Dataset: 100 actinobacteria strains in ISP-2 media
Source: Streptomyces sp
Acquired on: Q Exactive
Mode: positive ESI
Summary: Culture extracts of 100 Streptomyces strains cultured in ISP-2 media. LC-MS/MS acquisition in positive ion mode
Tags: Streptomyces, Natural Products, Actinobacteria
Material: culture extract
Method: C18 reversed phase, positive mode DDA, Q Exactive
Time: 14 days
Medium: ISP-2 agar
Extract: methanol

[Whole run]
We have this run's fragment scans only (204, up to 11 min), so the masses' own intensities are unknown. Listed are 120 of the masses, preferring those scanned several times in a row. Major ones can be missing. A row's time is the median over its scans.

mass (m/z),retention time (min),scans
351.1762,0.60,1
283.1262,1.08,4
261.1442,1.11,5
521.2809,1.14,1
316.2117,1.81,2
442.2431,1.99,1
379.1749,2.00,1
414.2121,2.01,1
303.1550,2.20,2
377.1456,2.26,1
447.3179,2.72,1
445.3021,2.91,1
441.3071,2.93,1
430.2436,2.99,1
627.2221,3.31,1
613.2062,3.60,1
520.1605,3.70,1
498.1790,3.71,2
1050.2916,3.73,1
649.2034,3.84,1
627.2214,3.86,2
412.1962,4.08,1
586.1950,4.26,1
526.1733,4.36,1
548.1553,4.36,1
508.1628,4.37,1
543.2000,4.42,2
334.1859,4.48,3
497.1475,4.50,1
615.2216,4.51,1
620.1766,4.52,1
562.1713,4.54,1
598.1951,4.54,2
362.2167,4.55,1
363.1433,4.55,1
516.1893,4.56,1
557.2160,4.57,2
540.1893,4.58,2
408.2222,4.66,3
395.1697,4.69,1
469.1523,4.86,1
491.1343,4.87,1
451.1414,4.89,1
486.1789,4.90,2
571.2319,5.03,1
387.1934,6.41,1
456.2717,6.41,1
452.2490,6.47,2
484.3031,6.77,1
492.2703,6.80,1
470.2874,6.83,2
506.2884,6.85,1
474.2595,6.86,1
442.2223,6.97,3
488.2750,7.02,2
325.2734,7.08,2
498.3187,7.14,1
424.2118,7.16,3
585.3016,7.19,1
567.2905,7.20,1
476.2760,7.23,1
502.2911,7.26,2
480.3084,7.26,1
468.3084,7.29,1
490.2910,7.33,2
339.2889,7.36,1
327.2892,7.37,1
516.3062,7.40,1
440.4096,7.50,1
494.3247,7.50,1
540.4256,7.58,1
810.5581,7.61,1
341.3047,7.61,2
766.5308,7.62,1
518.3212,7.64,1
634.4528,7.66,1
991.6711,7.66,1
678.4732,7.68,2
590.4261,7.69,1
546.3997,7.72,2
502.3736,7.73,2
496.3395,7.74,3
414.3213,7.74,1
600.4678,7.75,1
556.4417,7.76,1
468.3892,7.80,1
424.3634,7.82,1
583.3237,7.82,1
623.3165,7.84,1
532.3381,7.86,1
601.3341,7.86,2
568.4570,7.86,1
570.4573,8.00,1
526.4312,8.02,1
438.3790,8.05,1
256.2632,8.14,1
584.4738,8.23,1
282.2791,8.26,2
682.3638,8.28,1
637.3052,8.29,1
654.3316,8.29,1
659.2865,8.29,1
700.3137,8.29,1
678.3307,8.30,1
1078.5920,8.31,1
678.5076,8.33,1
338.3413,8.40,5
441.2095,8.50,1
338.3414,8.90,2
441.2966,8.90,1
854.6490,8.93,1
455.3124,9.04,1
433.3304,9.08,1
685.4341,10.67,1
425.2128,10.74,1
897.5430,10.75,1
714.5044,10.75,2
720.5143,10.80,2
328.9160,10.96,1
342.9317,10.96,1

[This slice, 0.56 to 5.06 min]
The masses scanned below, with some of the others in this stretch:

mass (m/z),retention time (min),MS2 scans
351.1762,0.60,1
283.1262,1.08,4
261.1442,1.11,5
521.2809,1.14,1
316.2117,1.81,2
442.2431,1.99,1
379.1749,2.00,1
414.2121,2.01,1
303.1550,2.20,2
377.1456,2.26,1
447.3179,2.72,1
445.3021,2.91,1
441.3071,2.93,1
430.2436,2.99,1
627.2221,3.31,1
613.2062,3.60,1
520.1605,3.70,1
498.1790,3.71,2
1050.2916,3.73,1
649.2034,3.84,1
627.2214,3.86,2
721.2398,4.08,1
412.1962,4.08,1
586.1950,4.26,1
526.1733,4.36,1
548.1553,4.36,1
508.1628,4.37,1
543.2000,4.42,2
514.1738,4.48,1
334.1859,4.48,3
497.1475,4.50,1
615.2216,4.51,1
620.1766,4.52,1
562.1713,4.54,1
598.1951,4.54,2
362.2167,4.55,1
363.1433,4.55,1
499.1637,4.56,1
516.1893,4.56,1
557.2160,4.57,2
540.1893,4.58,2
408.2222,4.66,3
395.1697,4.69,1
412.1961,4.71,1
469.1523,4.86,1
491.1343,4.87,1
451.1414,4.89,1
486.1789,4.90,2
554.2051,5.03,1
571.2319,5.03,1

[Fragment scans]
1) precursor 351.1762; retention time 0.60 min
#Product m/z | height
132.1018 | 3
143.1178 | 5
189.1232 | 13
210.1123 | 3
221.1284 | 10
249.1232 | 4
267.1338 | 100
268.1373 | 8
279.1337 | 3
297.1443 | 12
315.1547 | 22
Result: Ion C14H27N2O8+, likely [M+H]+ of C14H26N2O8; structure open.
Fragment ions: 143.1178 C7H15N2O+; 189.1232 C8H17N2O3+; 221.1284 C12H17N2O2+; 267.1338 C13H19N2O4+; 297.1443 C14H21N2O5+ (loss of 3 H2O); 315.1547 C14H23N2O6+ (loss of 2 H2O)

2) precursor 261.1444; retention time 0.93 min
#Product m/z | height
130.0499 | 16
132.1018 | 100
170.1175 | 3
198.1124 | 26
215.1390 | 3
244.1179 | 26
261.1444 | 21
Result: [M+H]+ of C11H20N2O5; a weak lead is gamma-Glutamylleucine, CC(C)CC(NC(=O)CCC(N)C(=O)O)C(=O)O or something close to it.
Fragment ions: 130.0499 C5H8NO3+; 132.1018 C6H14NO2+; 198.1124 C10H16NO3+ (loss of CH5NO2); 244.1179 C11H18NO5+ (loss of NH3); 261.1444 C11H21N2O5+ precursor

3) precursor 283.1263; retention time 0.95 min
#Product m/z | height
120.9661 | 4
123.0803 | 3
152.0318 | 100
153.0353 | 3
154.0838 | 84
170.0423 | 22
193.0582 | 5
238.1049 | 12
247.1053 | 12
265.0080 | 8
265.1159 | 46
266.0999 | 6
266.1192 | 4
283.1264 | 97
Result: Appears at about the same time as scan 2, and the two masses fit one molecule, C11H20N2O5, as [M+H]+ there and [M+Na]+ here. [M+Na]+ of C11H20N2O5; a weak lead is gamma-Glutamylleucine, CC(C)CC(NC(=O)CCC(N)C(=O)O)C(=O)O or something close to it.
Structure candidates for C11H20N2O5 [M+Na]+, most likely first: 0.15 gamma-Glutamylleucine, CC(C)CC(NC(=O)CCC(N)C(=O)O)C(=O)O; 0.05 gamma-Glu-Ile, CCC(C)C(NC(=O)CCC(N)C(=O)O)C(=O)O; 0.80 something else
Fragment ions: 152.0318 C5H7NNaO3+; 154.0838 C6H13NNaO2+; 170.0423 C5H9NNaO4+; 193.0582 C7H10N2NaO3+ (loss of C4H10O2); 238.1049 C10H17NNaO4+ (loss of CH3NO); 265.1159 C11H18N2NaO4+ (loss of H2O); 266.0999 C11H17NNaO5+ (loss of NH3); 283.1264 C11H20N2NaO5+ precursor

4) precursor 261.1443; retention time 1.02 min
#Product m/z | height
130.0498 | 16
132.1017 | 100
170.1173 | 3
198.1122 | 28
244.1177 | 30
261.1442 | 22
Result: [M+H]+ of C11H20N2O5; a weak lead is gamma-Glutamylleucine, CC(C)CC(NC(=O)CCC(N)C(=O)O)C(=O)O or something close to it.
Fragment ions: 130.0498 C5H8NO3+; 132.1017 C6H14NO2+; 198.1122 C10H16NO3+ (loss of CH5NO2); 244.1177 C11H18NO5+ (loss of NH3); 261.1442 C11H21N2O5+ precursor

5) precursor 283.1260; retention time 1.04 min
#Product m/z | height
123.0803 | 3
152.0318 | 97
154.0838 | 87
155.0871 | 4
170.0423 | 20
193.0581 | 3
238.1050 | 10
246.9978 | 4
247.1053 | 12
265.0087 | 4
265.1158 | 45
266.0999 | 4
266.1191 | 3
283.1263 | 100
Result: Comes out with scan 2, and the two masses fit one molecule, C11H20N2O5, as [M+H]+ there and [M+Na]+ here. [M+Na]+ of C11H20N2O5; a weak lead is gamma-Glutamylleucine, CC(C)CC(NC(=O)CCC(N)C(=O)O)C(=O)O or something close to it. Likely class: Carboxylic acids and derivatives.
Structure candidates for C11H20N2O5 [M+Na]+, most likely first: 0.15 gamma-Glutamylleucine, CC(C)CC(NC(=O)CCC(N)C(=O)O)C(=O)O; 0.05 gamma-Glu-Ile, CCC(C)C(NC(=O)CCC(N)C(=O)O)C(=O)O; 0.80 something else
Fragment ions: 152.0318 C5H7NNaO3+; 154.0838 C6H13NNaO2+; 170.0423 C5H9NNaO4+; 238.1050 C10H17NNaO4+ (loss of CH3NO); 265.1158 C11H18N2NaO4+ (loss of H2O); 266.0999 C11H17NNaO5+ (loss of NH3); 283.1263 C11H20N2NaO5+ precursor

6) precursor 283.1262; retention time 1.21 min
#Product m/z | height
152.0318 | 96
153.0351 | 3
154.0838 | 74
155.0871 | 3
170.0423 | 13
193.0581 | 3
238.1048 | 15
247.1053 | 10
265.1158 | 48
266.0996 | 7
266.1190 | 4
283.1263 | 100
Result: This mass peaks at the same time as that of scan 2, and together they fit one molecule, C11H20N2O5, as [M+H]+ there and [M+Na]+ here. [M+Na]+ of C11H20N2O5; a weak lead is gamma-Glutamylleucine, CC(C)CC(NC(=O)CCC(N)C(=O)O)C(=O)O or something close to it.
Structure candidates for C11H20N2O5 [M+Na]+, most likely first: 0.15 gamma-Glutamylleucine, CC(C)CC(NC(=O)CCC(N)C(=O)O)C(=O)O; 0.05 gamma-Glu-Ile, CCC(C)C(NC(=O)CCC(N)C(=O)O)C(=O)O; 0.80 something else
Fragment ions: 152.0318 C5H7NNaO3+; 154.0838 C6H13NNaO2+; 170.0423 C5H9NNaO4+; 238.1048 C10H17NNaO4+ (loss of CH3NO); 265.1158 C11H18N2NaO4+ (loss of H2O); 266.0996 C11H17NNaO5+ (loss of NH3); 283.1263 C11H20N2NaO5+ precursor

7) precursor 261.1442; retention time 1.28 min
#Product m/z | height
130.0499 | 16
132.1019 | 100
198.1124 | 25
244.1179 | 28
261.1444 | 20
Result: [M+H]+ of C11H20N2O5; a weak lead is gamma-Glutamylleucine, CC(C)CC(NC(=O)CCC(N)C(=O)O)C(=O)O or something close to it.
Fragment ions: 130.0499 C5H8NO3+; 132.1019 C6H14NO2+; 198.1124 C10H16NO3+ (loss of CH5NO2); 244.1179 C11H18NO5+ (loss of NH3); 261.1444 C11H21N2O5+ precursor

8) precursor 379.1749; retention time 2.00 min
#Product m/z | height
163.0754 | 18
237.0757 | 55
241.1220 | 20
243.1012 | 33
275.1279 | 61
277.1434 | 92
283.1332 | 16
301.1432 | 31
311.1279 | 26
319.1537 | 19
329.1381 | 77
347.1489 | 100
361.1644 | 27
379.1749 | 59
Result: The ion is C20H27O7+.
Fragment ions: 163.0754 C10H11O2+; 237.0757 C12H13O5+; 241.1220 C16H17O2+; 243.1012 C15H15O3+; 275.1279 C16H19O4+; 277.1434 C16H21O4+; 283.1332 C18H19O3+; 301.1432 C18H21O4+ (loss of C2H6O3); 311.1279 C19H19O4+; 319.1537 C18H23O5+ (loss of C2H4O2); 329.1381 C19H21O5+; 347.1489 C19H23O6+ (loss of CH4O); 361.1644 C20H25O6+ (loss of H2O); 379.1749 C20H27O7+ precursor

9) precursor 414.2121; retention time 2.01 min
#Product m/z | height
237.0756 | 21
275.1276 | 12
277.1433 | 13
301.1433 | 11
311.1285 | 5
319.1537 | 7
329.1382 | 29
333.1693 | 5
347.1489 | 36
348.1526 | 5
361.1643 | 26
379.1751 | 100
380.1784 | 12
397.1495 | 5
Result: Ion C20H32NO8+, likely [M+NH4]+ of C20H28O8; structure open.
Fragment ions: 237.0756 C12H13O5+; 277.1433 C16H21O4+; 301.1433 C18H21O4+; 311.1285 C19H19O4+; 319.1537 C18H23O5+; 329.1382 C19H21O5+; 333.1693 C19H25O5+; 347.1489 C19H23O6+; 361.1643 C20H25O6+ (loss of 2 H2O + NH3); 379.1751 C20H27O7+ (loss of H2O + NH3)

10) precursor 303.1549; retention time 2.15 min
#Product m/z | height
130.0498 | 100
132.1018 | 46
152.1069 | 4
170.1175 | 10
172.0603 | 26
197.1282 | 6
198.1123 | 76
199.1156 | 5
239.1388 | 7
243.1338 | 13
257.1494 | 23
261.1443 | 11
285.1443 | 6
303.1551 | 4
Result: Ion C13H23N2O6+, likely [M+H]+ of C13H22N2O6; structure open. Likely class: Carboxylic acids and derivatives.
Structure candidates for C13H22N2O6 [M+H]+, most likely first: 0.09 CC(=O)NC(CCC(=O)NC(CC(C)C)C(=O)O)C(=O)O (in silico); 0.04 CCC(C)C(NC(=O)CCC(NC(C)=O)C(=O)O)C(=O)O (in silico); 0.87 something else
Fragment ions: 130.0498 C5H8NO3+; 132.1018 C6H14NO2+; 152.1069 C9H14NO+; 170.1175 C9H16NO2+; 172.0603 C7H10NO4+; 197.1282 C10H17N2O2+; 198.1123 C10H16NO3+; 239.1388 C12H19N2O3+ (loss of CH2O2 + H2O); 243.1338 C11H19N2O4+ (loss of C2H4O2); 257.1494 C12H21N2O4+ (loss of CH2O2); 261.1443 C11H21N2O5+ (loss of C2H2O); 285.1443 C13H21N2O5+ (loss of H2O); 303.1551 C13H23N2O6+ precursor

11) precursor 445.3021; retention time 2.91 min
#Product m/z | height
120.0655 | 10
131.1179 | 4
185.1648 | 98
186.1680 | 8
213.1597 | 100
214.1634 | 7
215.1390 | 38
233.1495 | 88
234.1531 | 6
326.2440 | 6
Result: Ion C21H41N4O6+, likely [M+H]+ of C21H40N4O6; structure open.
Fragment ions: 120.0655 C4H10NO3+; 131.1179 C6H15N2O+; 185.1648 C10H21N2O+; 213.1597 C11H21N2O2+; 215.1390 C10H19N2O3+; 233.1495 C10H21N2O4+; 326.2440 C17H32N3O3+

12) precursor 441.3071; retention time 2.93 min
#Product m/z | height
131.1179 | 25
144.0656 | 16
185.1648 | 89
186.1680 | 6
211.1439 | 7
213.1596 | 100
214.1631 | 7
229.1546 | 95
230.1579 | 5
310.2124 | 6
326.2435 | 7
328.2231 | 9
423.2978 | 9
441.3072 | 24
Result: Ion C22H41N4O5+, likely [M+H]+ of C22H40N4O5; structure open.
Fragment ions: 131.1179 C6H15N2O+; 144.0656 C6H10NO3+; 185.1648 C10H21N2O+; 211.1439 C11H19N2O2+; 213.1596 C11H21N2O2+; 229.1546 C11H21N2O3+; 310.2124 C16H28N3O3+; 326.2435 C17H32N3O3+; 328.2231 C16H30N3O4+; 423.2978 C22H39N4O4+ (loss of H2O); 441.3072 C22H41N4O5+ precursor

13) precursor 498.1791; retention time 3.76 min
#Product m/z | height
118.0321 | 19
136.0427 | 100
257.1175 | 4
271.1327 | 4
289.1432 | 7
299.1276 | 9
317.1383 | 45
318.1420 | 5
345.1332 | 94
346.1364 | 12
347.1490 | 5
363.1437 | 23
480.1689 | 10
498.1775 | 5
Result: Ion C23H32NO9S+, likely [M+H]+ of C23H31NO9S; structure open.
Fragment ions: 118.0321 C4H8NOS+; 136.0427 C4H10NO2S+; 257.1175 C16H17O3+; 271.1327 C17H19O3+; 289.1432 C17H21O4+; 299.1276 C18H19O4+; 317.1383 C18H21O5+; 345.1332 C19H21O6+; 347.1490 C19H23O6+; 363.1437 C19H23O7+; 480.1689 C23H30NO8S+ (loss of H2O); 498.1775 C23H32NO9S+ precursor

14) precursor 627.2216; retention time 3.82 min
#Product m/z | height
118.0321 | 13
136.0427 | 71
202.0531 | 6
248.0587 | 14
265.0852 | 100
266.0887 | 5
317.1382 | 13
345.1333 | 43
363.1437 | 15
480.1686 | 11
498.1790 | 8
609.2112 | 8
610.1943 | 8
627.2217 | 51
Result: Best ion formula, uncertain: C28H39N2O12S+.
Fragment ions: 118.0321 C4H8NOS+; 136.0427 C4H10NO2S+; 202.0531 C8H12NO3S+; 248.0587 C9H14NO5S+; 480.1686 C23H30NO8S+; 498.1790 C23H32NO9S+; 609.2112 C28H37N2O11S+ (loss of H2O); 610.1943 C28H36NO12S+ (loss of NH3); 627.2217 C28H39N2O12S+ precursor

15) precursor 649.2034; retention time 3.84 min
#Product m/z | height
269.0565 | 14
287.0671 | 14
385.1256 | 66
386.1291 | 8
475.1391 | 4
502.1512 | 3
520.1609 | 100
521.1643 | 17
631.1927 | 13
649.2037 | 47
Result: Candidate ion formulas, none certain: C33H33N2O12+, score 0.40. Mass differences fit H2O to 631.1927, C5H7NO3 to 520.1609.

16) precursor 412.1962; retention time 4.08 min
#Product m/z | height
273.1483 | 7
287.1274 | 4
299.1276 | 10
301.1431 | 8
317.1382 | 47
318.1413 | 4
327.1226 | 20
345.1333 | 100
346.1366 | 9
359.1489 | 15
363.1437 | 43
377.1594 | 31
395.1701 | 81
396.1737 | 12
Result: Ion C20H30NO8+, likely [M+NH4]+ of C20H26O8; structure open.
Fragment ions: 273.1483 C17H21O3+; 287.1274 C17H19O4+; 299.1276 C18H19O4+; 301.1431 C18H21O4+; 317.1382 C18H21O5+; 327.1226 C19H19O5+; 345.1333 C19H21O6+; 359.1489 C20H23O6+ (loss of 2 H2O + NH3); 363.1437 C19H23O7+; 377.1594 C20H25O7+ (loss of H2O + NH3); 395.1701 C20H27O8+ (loss of NH3)

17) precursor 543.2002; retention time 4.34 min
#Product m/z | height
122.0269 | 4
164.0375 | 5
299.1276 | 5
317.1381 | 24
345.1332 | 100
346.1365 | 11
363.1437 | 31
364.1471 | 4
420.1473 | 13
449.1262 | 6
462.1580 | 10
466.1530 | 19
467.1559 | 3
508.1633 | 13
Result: Ion C24H35N2O10S+, likely [M+NH4]+ of C24H31NO10S; structure open.
Fragment ions: 164.0375 C5H10NO3S+; 420.1473 C21H26NO6S+; 449.1262 C22H25O8S+; 462.1580 C23H28NO7S+; 466.1530 C22H28NO8S+ (loss of C2H7NO2); 508.1633 C24H30NO9S+ (loss of H2O + NH3)

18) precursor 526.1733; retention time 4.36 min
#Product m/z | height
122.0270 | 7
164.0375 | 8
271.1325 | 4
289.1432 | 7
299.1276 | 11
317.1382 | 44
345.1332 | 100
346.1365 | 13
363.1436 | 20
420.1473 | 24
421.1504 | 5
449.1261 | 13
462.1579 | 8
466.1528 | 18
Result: Comes out with scan 17, and together they fit one molecule, C24H31NO10S, as [M+NH4]+ there and [M+H]+ here. The ion is then C24H32NO10S+.
Fragment ions: 122.0270 C3H8NO2S+; 164.0375 C5H10NO3S+; 271.1325 C17H19O3+; 289.1432 C17H21O4+; 299.1276 C18H19O4+; 317.1382 C18H21O5+; 345.1332 C19H21O6+; 363.1436 C19H23O7+; 420.1473 C21H26NO6S+; 449.1261 C22H25O8S+ (loss of C2H7NO2); 462.1579 C23H28NO7S+ (loss of CH2O2 + H2O); 466.1528 C22H28NO8S+ (loss of C2H4O2)

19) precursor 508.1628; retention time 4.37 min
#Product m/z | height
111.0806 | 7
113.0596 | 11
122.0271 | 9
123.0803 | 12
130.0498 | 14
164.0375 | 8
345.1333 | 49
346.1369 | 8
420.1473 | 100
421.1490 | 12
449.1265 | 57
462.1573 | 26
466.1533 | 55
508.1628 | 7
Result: Comes out with scan 17, and together they fit one molecule, C24H31NO10S, as [M+NH4]+ there and [M+H-H2O]+ here. Without that clue: Mass differences fit C2H2O to 466.1533, CH2O2 to 462.1573. By mass alone: 130.0498 C5H8NO3+, 111.0806 C7H11O+.

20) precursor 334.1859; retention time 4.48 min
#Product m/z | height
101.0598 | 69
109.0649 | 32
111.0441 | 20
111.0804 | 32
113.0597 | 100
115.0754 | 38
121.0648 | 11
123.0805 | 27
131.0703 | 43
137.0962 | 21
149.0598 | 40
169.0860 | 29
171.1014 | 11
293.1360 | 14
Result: Ion C15H28NO7+, likely [M+NH4]+ of C15H24O7; structure open.
Fragment ions: 101.0598 C5H9O2+; 109.0649 C7H9O+; 111.0441 C6H7O2+; 111.0804 C7H11O+; 113.0597 C6H9O2+; 115.0754 C6H11O2+; 121.0648 C8H9O+; 131.0703 C6H11O3+; 137.0962 C9H13O+; 149.0598 C9H9O2+; 169.0860 C9H13O3+; 171.1014 C9H15O3+

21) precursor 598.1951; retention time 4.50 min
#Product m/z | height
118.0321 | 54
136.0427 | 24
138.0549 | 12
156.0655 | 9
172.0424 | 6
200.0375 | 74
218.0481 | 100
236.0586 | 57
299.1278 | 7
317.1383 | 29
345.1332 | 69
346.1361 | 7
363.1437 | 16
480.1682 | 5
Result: Candidate ion formulas, none certain: C27H36NO12S+, score 0.12.

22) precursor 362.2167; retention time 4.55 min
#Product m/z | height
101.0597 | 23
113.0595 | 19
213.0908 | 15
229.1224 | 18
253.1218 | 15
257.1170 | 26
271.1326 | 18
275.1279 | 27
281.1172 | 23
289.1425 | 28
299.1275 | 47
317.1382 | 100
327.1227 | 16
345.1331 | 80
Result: No confident match or formula.

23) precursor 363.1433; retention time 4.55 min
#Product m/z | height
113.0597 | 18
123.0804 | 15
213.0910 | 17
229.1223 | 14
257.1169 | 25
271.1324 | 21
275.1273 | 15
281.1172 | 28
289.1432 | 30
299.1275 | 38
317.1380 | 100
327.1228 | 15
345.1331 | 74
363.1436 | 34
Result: The ion is C19H23O7+.
Fragment ions: 113.0597 C6H9O2+; 213.0910 C14H13O2+; 229.1223 C15H17O2+; 257.1169 C16H17O3+; 271.1324 C17H19O3+ (loss of C2H4O4); 275.1273 C16H19O4+ (loss of C3H4O3); 281.1172 C18H17O3+; 289.1432 C17H21O4+ (loss of C2H2O3); 299.1275 C18H19O4+ (loss of CH2O2 + H2O); 317.1380 C18H21O5+ (loss of CH2O2); 327.1228 C19H19O5+ (loss of 2 H2O); 345.1331 C19H21O6+ (loss of H2O); 363.1436 C19H23O7+ precursor

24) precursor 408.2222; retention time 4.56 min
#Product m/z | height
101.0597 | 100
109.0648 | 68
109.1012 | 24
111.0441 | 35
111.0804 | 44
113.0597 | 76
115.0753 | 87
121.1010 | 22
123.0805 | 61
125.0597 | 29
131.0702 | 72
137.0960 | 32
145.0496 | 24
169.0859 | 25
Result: Ion C18H34NO9+, likely [M+NH4]+ of C18H30O9; structure open.
Fragment ions: 101.0597 C5H9O2+; 109.0648 C7H9O+; 109.1012 C8H13+; 111.0441 C6H7O2+; 111.0804 C7H11O+; 113.0597 C6H9O2+; 115.0753 C6H11O2+; 121.1010 C9H13+; 125.0597 C7H9O2+; 131.0702 C6H11O3+; 137.0960 C9H13O+; 145.0496 C6H9O4+; 169.0859 C9H13O3+

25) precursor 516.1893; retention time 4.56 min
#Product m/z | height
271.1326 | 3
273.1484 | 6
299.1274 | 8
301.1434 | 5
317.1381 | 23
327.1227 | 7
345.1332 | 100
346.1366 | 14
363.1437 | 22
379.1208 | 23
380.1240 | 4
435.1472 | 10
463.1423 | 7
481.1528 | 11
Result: The ion is C23H34NO10S+. Another ion of the same compound would help confirm this.
Fragment ions: 273.1484 C17H21O3+; 299.1274 C18H19O4+; 301.1434 C18H21O4+; 317.1381 C18H21O5+; 345.1332 C19H21O6+; 363.1437 C19H23O7+; 379.1208 C19H23O6S+; 435.1472 C22H27O7S+; 463.1423 C23H27O8S+ (loss of 2 H2O + NH3); 481.1528 C23H29O9S+ (loss of H2O + NH3)

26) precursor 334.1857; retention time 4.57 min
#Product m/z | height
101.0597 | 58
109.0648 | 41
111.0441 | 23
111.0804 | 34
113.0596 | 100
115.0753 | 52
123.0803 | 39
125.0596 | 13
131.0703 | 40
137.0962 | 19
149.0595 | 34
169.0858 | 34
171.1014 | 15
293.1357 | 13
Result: Ion C15H28NO7+, likely [M+NH4]+ of C15H24O7; structure open.
Fragment ions: 101.0597 C5H9O2+; 109.0648 C7H9O+; 111.0441 C6H7O2+; 111.0804 C7H11O+; 113.0596 C6H9O2+; 115.0753 C6H11O2+; 125.0596 C7H9O2+; 131.0703 C6H11O3+; 137.0962 C9H13O+; 149.0595 C9H9O2+; 169.0858 C9H13O3+; 171.1014 C9H15O3+

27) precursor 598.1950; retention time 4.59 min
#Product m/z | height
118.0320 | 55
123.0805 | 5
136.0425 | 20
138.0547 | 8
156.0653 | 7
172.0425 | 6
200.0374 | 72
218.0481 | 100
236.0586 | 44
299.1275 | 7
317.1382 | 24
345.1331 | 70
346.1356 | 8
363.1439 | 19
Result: Candidate ion formulas, none certain: C27H36NO12S+, score 0.13.

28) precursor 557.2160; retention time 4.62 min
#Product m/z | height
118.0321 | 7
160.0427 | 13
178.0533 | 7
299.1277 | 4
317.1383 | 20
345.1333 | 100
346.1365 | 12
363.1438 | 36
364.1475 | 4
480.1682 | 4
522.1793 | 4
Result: Best ion formula, uncertain: C25H37N2O10S+.
Fragment ions: 118.0321 C4H8NOS+; 160.0427 C6H10NO2S+; 178.0533 C6H12NO3S+; 522.1793 C25H32NO9S+ (loss of H2O + NH3)

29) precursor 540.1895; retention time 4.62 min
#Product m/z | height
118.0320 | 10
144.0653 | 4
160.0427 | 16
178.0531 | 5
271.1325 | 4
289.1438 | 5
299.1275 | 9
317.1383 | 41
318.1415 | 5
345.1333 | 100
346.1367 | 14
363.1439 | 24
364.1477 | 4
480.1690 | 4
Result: Ion C25H34NO10S+, likely [M+H]+ of C25H33NO10S; structure open.
Fragment ions: 118.0320 C4H8NOS+; 160.0427 C6H10NO2S+; 178.0531 C6H12NO3S+; 289.1438 C17H21O4+; 299.1275 C18H19O4+; 317.1383 C18H21O5+; 345.1333 C19H21O6+; 363.1439 C19H23O7+

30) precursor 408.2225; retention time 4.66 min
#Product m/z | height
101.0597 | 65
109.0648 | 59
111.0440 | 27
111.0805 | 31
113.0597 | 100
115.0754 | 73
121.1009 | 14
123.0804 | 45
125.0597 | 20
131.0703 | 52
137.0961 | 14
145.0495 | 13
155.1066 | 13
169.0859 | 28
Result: Ion C18H34NO9+, likely [M+NH4]+ of C18H30O9; structure open.
Fragment ions: 101.0597 C5H9O2+; 109.0648 C7H9O+; 111.0440 C6H7O2+; 111.0805 C7H11O+; 113.0597 C6H9O2+; 115.0754 C6H11O2+; 121.1009 C9H13+; 125.0597 C7H9O2+; 131.0703 C6H11O3+; 137.0961 C9H13O+; 145.0495 C6H9O4+; 155.1066 C9H15O2+; 169.0859 C9H13O3+

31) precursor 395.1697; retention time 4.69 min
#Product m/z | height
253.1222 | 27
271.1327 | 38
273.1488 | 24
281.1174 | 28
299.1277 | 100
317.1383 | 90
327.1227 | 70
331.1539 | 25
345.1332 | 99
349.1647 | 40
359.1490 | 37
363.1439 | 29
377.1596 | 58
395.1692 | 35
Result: The ion is C20H27O8+.
Fragment ions: 253.1222 C17H17O2+; 271.1327 C17H19O3+; 273.1488 C17H21O3+; 281.1174 C18H17O3+; 299.1277 C18H19O4+; 317.1383 C18H21O5+ (loss of C2H6O3); 327.1227 C19H19O5+; 331.1539 C19H23O5+ (loss of CH2O2 + H2O); 345.1332 C19H21O6+; 349.1647 C19H25O6+ (loss of CH2O2); 359.1490 C20H23O6+ (loss of 2 H2O); 363.1439 C19H23O7+ (loss of CH4O); 377.1596 C20H25O7+ (loss of H2O); 395.1692 C20H27O8+ precursor

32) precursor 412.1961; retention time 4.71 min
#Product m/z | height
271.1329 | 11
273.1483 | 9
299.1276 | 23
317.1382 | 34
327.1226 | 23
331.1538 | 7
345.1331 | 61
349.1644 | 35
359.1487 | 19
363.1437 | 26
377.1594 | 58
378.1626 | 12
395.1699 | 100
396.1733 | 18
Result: Ion C20H30NO8+, likely [M+NH4]+ of C20H26O8; structure open.
Fragment ions: 271.1329 C17H19O3+; 273.1483 C17H21O3+; 299.1276 C18H19O4+; 317.1382 C18H21O5+; 327.1226 C19H19O5+; 331.1538 C19H23O5+; 345.1331 C19H21O6+; 349.1644 C19H25O6+ (loss of CH5NO2); 359.1487 C20H23O6+ (loss of 2 H2O + NH3); 363.1437 C19H23O7+; 377.1594 C20H25O7+ (loss of H2O + NH3); 395.1699 C20H27O8+ (loss of NH3)

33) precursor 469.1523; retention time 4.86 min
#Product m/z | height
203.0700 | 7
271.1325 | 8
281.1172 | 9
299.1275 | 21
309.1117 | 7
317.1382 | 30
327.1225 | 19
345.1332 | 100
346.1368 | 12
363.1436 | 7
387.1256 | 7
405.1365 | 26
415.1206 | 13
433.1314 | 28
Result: The ion is C22H29O9S+. Another ion of the same compound would help confirm this.
Fragment ions: 203.0700 C12H11O3+; 271.1325 C17H19O3+; 281.1172 C18H17O3+; 299.1275 C18H19O4+; 309.1117 C19H17O4+; 317.1382 C18H21O5+; 327.1225 C19H19O5+; 345.1332 C19H21O6+; 363.1436 C19H23O7+; 387.1256 C21H23O5S+; 405.1365 C21H25O6S+ (loss of CH2O2 + H2O); 415.1206 C22H23O6S+ (loss of 3 H2O); 433.1314 C22H25O7S+ (loss of 2 H2O)

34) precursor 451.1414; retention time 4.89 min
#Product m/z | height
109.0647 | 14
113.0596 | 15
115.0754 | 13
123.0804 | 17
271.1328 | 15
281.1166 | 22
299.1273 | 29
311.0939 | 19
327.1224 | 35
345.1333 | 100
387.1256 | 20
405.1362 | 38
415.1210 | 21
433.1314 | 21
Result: Ion C22H27O8S+, likely [M+H]+ of C22H26O8S; structure open.
Fragment ions: 109.0647 C7H9O+; 113.0596 C6H9O2+; 115.0754 C6H11O2+; 271.1328 C17H19O3+; 281.1166 C18H17O3+; 299.1273 C18H19O4+; 311.0939 C15H19O5S+; 327.1224 C19H19O5+; 345.1333 C19H21O6+; 387.1256 C21H23O5S+ (loss of CH2O2 + H2O); 405.1362 C21H25O6S+ (loss of CH2O2); 415.1210 C22H23O6S+ (loss of 2 H2O); 433.1314 C22H25O7S+ (loss of H2O)

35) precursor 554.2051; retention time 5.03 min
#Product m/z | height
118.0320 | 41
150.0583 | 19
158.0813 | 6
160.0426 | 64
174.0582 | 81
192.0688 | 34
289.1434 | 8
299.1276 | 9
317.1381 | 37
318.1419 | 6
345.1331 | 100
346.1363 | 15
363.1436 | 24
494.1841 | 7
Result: Ion C26H36NO10S+, likely [M+H]+ of C26H35NO10S; structure open.
Fragment ions: 118.0320 C4H8NOS+; 150.0583 C5H12NO2S+; 158.0813 C7H12NO3+; 160.0426 C6H10NO2S+; 174.0582 C7H12NO2S+; 192.0688 C7H14NO3S+; 289.1434 C17H21O4+; 299.1276 C18H19O4+; 317.1381 C18H21O5+; 345.1331 C19H21O6+; 363.1436 C19H23O7+; 494.1841 C24H32NO8S+ (loss of C2H4O2)

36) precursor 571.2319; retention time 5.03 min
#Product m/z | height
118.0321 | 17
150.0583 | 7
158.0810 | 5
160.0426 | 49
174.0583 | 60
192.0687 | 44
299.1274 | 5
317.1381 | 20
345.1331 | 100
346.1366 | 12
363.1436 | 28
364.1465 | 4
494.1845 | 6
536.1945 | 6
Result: Appears at about the same time as scan 35, and together they fit one molecule, C26H35NO10S, as [M+H]+ there and [M+NH4]+ here. The ion is then C26H39N2O10S+.
Fragment ions: 118.0321 C4H8NOS+; 150.0583 C5H12NO2S+; 158.0810 C7H12NO3+; 160.0426 C6H10NO2S+; 174.0583 C7H12NO2S+; 192.0687 C7H14NO3S+; 494.1845 C24H32NO8S+ (loss of C2H7NO2); 536.1945 C26H34NO9S+ (loss of H2O + NH3)

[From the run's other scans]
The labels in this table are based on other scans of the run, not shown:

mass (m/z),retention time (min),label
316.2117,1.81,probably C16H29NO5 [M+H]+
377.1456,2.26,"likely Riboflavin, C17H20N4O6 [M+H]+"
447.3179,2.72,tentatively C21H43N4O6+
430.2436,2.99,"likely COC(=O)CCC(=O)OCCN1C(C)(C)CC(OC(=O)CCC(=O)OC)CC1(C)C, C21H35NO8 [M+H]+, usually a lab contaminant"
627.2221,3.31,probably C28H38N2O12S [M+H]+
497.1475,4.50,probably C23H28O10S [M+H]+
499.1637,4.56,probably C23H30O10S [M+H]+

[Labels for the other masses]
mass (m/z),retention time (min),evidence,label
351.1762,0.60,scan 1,probably C14H26N2O8 [M+H]+
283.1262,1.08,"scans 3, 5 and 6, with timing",probably [M+Na]+ of the molecule that gives 261.1442 (tentatively gamma-Glutamylleucine or an isomer)
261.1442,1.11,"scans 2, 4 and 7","tentatively gamma-Glutamylleucine or an isomer, C11H20N2O5 [M+H]+"
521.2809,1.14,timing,probably [2M+H]+ of the molecule that gives 261.1442 (tentatively gamma-Glutamylleucine or an isomer)
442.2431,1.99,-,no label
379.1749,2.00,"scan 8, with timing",probably [M+H-H2O]+ of the molecule that gives 414.2121 (C20H28O8)
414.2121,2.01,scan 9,probably C20H28O8 [M+NH4]+
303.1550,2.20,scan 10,probably C13H22N2O6 [M+H]+
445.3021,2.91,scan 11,probably C21H40N4O6 [M+H]+
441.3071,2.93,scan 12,probably C22H40N4O5 [M+H]+
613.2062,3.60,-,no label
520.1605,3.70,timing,probably [M+Na]+ of the molecule that gives 498.1790 (C23H31NO9S)
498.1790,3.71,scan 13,probably C23H31NO9S [M+H]+
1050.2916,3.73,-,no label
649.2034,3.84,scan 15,no label
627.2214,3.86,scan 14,tentatively C28H39N2O12S+
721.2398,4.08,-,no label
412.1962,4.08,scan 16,probably C20H26O8 [M+NH4]+
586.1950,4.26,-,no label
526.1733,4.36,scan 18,probably C24H31NO10S [M+H]+
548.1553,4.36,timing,probably [M+Na]+ of the molecule that gives 526.1733 (C24H31NO10S)
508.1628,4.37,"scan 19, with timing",probably [M+H-H2O]+ of the molecule that gives 526.1733 (C24H31NO10S)
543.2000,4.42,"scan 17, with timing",probably [M+NH4]+ of the molecule that gives 526.1733 (C24H31NO10S)
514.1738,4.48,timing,probably [M+NH4]+ of the molecule that gives 497.1475 (C23H28O10S)
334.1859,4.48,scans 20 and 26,probably C15H24O7 [M+NH4]+
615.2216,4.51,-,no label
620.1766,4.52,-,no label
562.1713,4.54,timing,probably [M+Na]+ of the molecule that gives 540.1893 (C25H33NO10S)
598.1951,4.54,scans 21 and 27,no label
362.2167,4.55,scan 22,no label
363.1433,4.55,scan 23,C19H23O7+
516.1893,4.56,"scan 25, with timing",probably [M+NH4]+ of the molecule that gives 499.1637 (C23H30O10S)
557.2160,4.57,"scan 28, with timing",probably [M+NH4]+ of the molecule that gives 540.1893 (C25H33NO10S)
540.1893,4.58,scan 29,probably C25H33NO10S [M+H]+
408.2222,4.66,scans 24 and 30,probably C18H30O9 [M+NH4]+
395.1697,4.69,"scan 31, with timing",probably [M+H]+ of the molecule that gives 412.1961 (C20H26O8)
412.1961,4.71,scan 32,probably C20H26O8 [M+NH4]+
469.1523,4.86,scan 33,probably C22H29O9S+
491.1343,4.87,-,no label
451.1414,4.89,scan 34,probably C22H26O8S [M+H]+
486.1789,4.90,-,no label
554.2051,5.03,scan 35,probably C26H35NO10S [M+H]+
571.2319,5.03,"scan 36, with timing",probably [M+NH4]+ of the molecule that gives 554.2051 (C26H35NO10S)

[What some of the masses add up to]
- At 1.11 min, 3 masses probably come from one molecule, tentatively gamma-Glutamylleucine or an isomer (C11H20N2O5): 261.1442 [M+H]+, 283.1262 [M+Na]+ and 521.2809 [2M+H]+.
- At 2.01 min, 2 masses probably come from one molecule, C20H28O8: 414.2121 [M+NH4]+ and 379.1749 [M+H-H2O]+.
- At 3.71 min, 2 masses probably come from one molecule, C23H31NO9S: 498.1790 [M+H]+ and 520.1605 [M+Na]+.
- At 4.36 min, 4 masses probably come from one molecule, C24H31NO10S: 526.1733 [M+H]+, 548.1553 [M+Na]+, 543.2000 [M+NH4]+ and 508.1628 [M+H-H2O]+.
- At 4.50 min, 2 masses probably come from one molecule, C23H28O10S: 497.1475 [M+H]+ and 514.1738 [M+NH4]+.
- At 4.56 min, 2 masses probably come from one molecule, C23H30O10S: 499.1637 [M+H]+ and 516.1893 [M+NH4]+.
- At 4.58 min, 3 masses probably come from one molecule, C25H33NO10S: 540.1893 [M+H]+, 562.1713 [M+Na]+ and 557.2160 [M+NH4]+.
- At 4.71 min, 2 masses probably come from one molecule, C20H26O8: 412.1961 [M+NH4]+ and 395.1697 [M+H]+.
- At 5.03 min, 2 masses probably come from one molecule, C26H35NO10S: 554.2051 [M+H]+ and 571.2319 [M+NH4]+.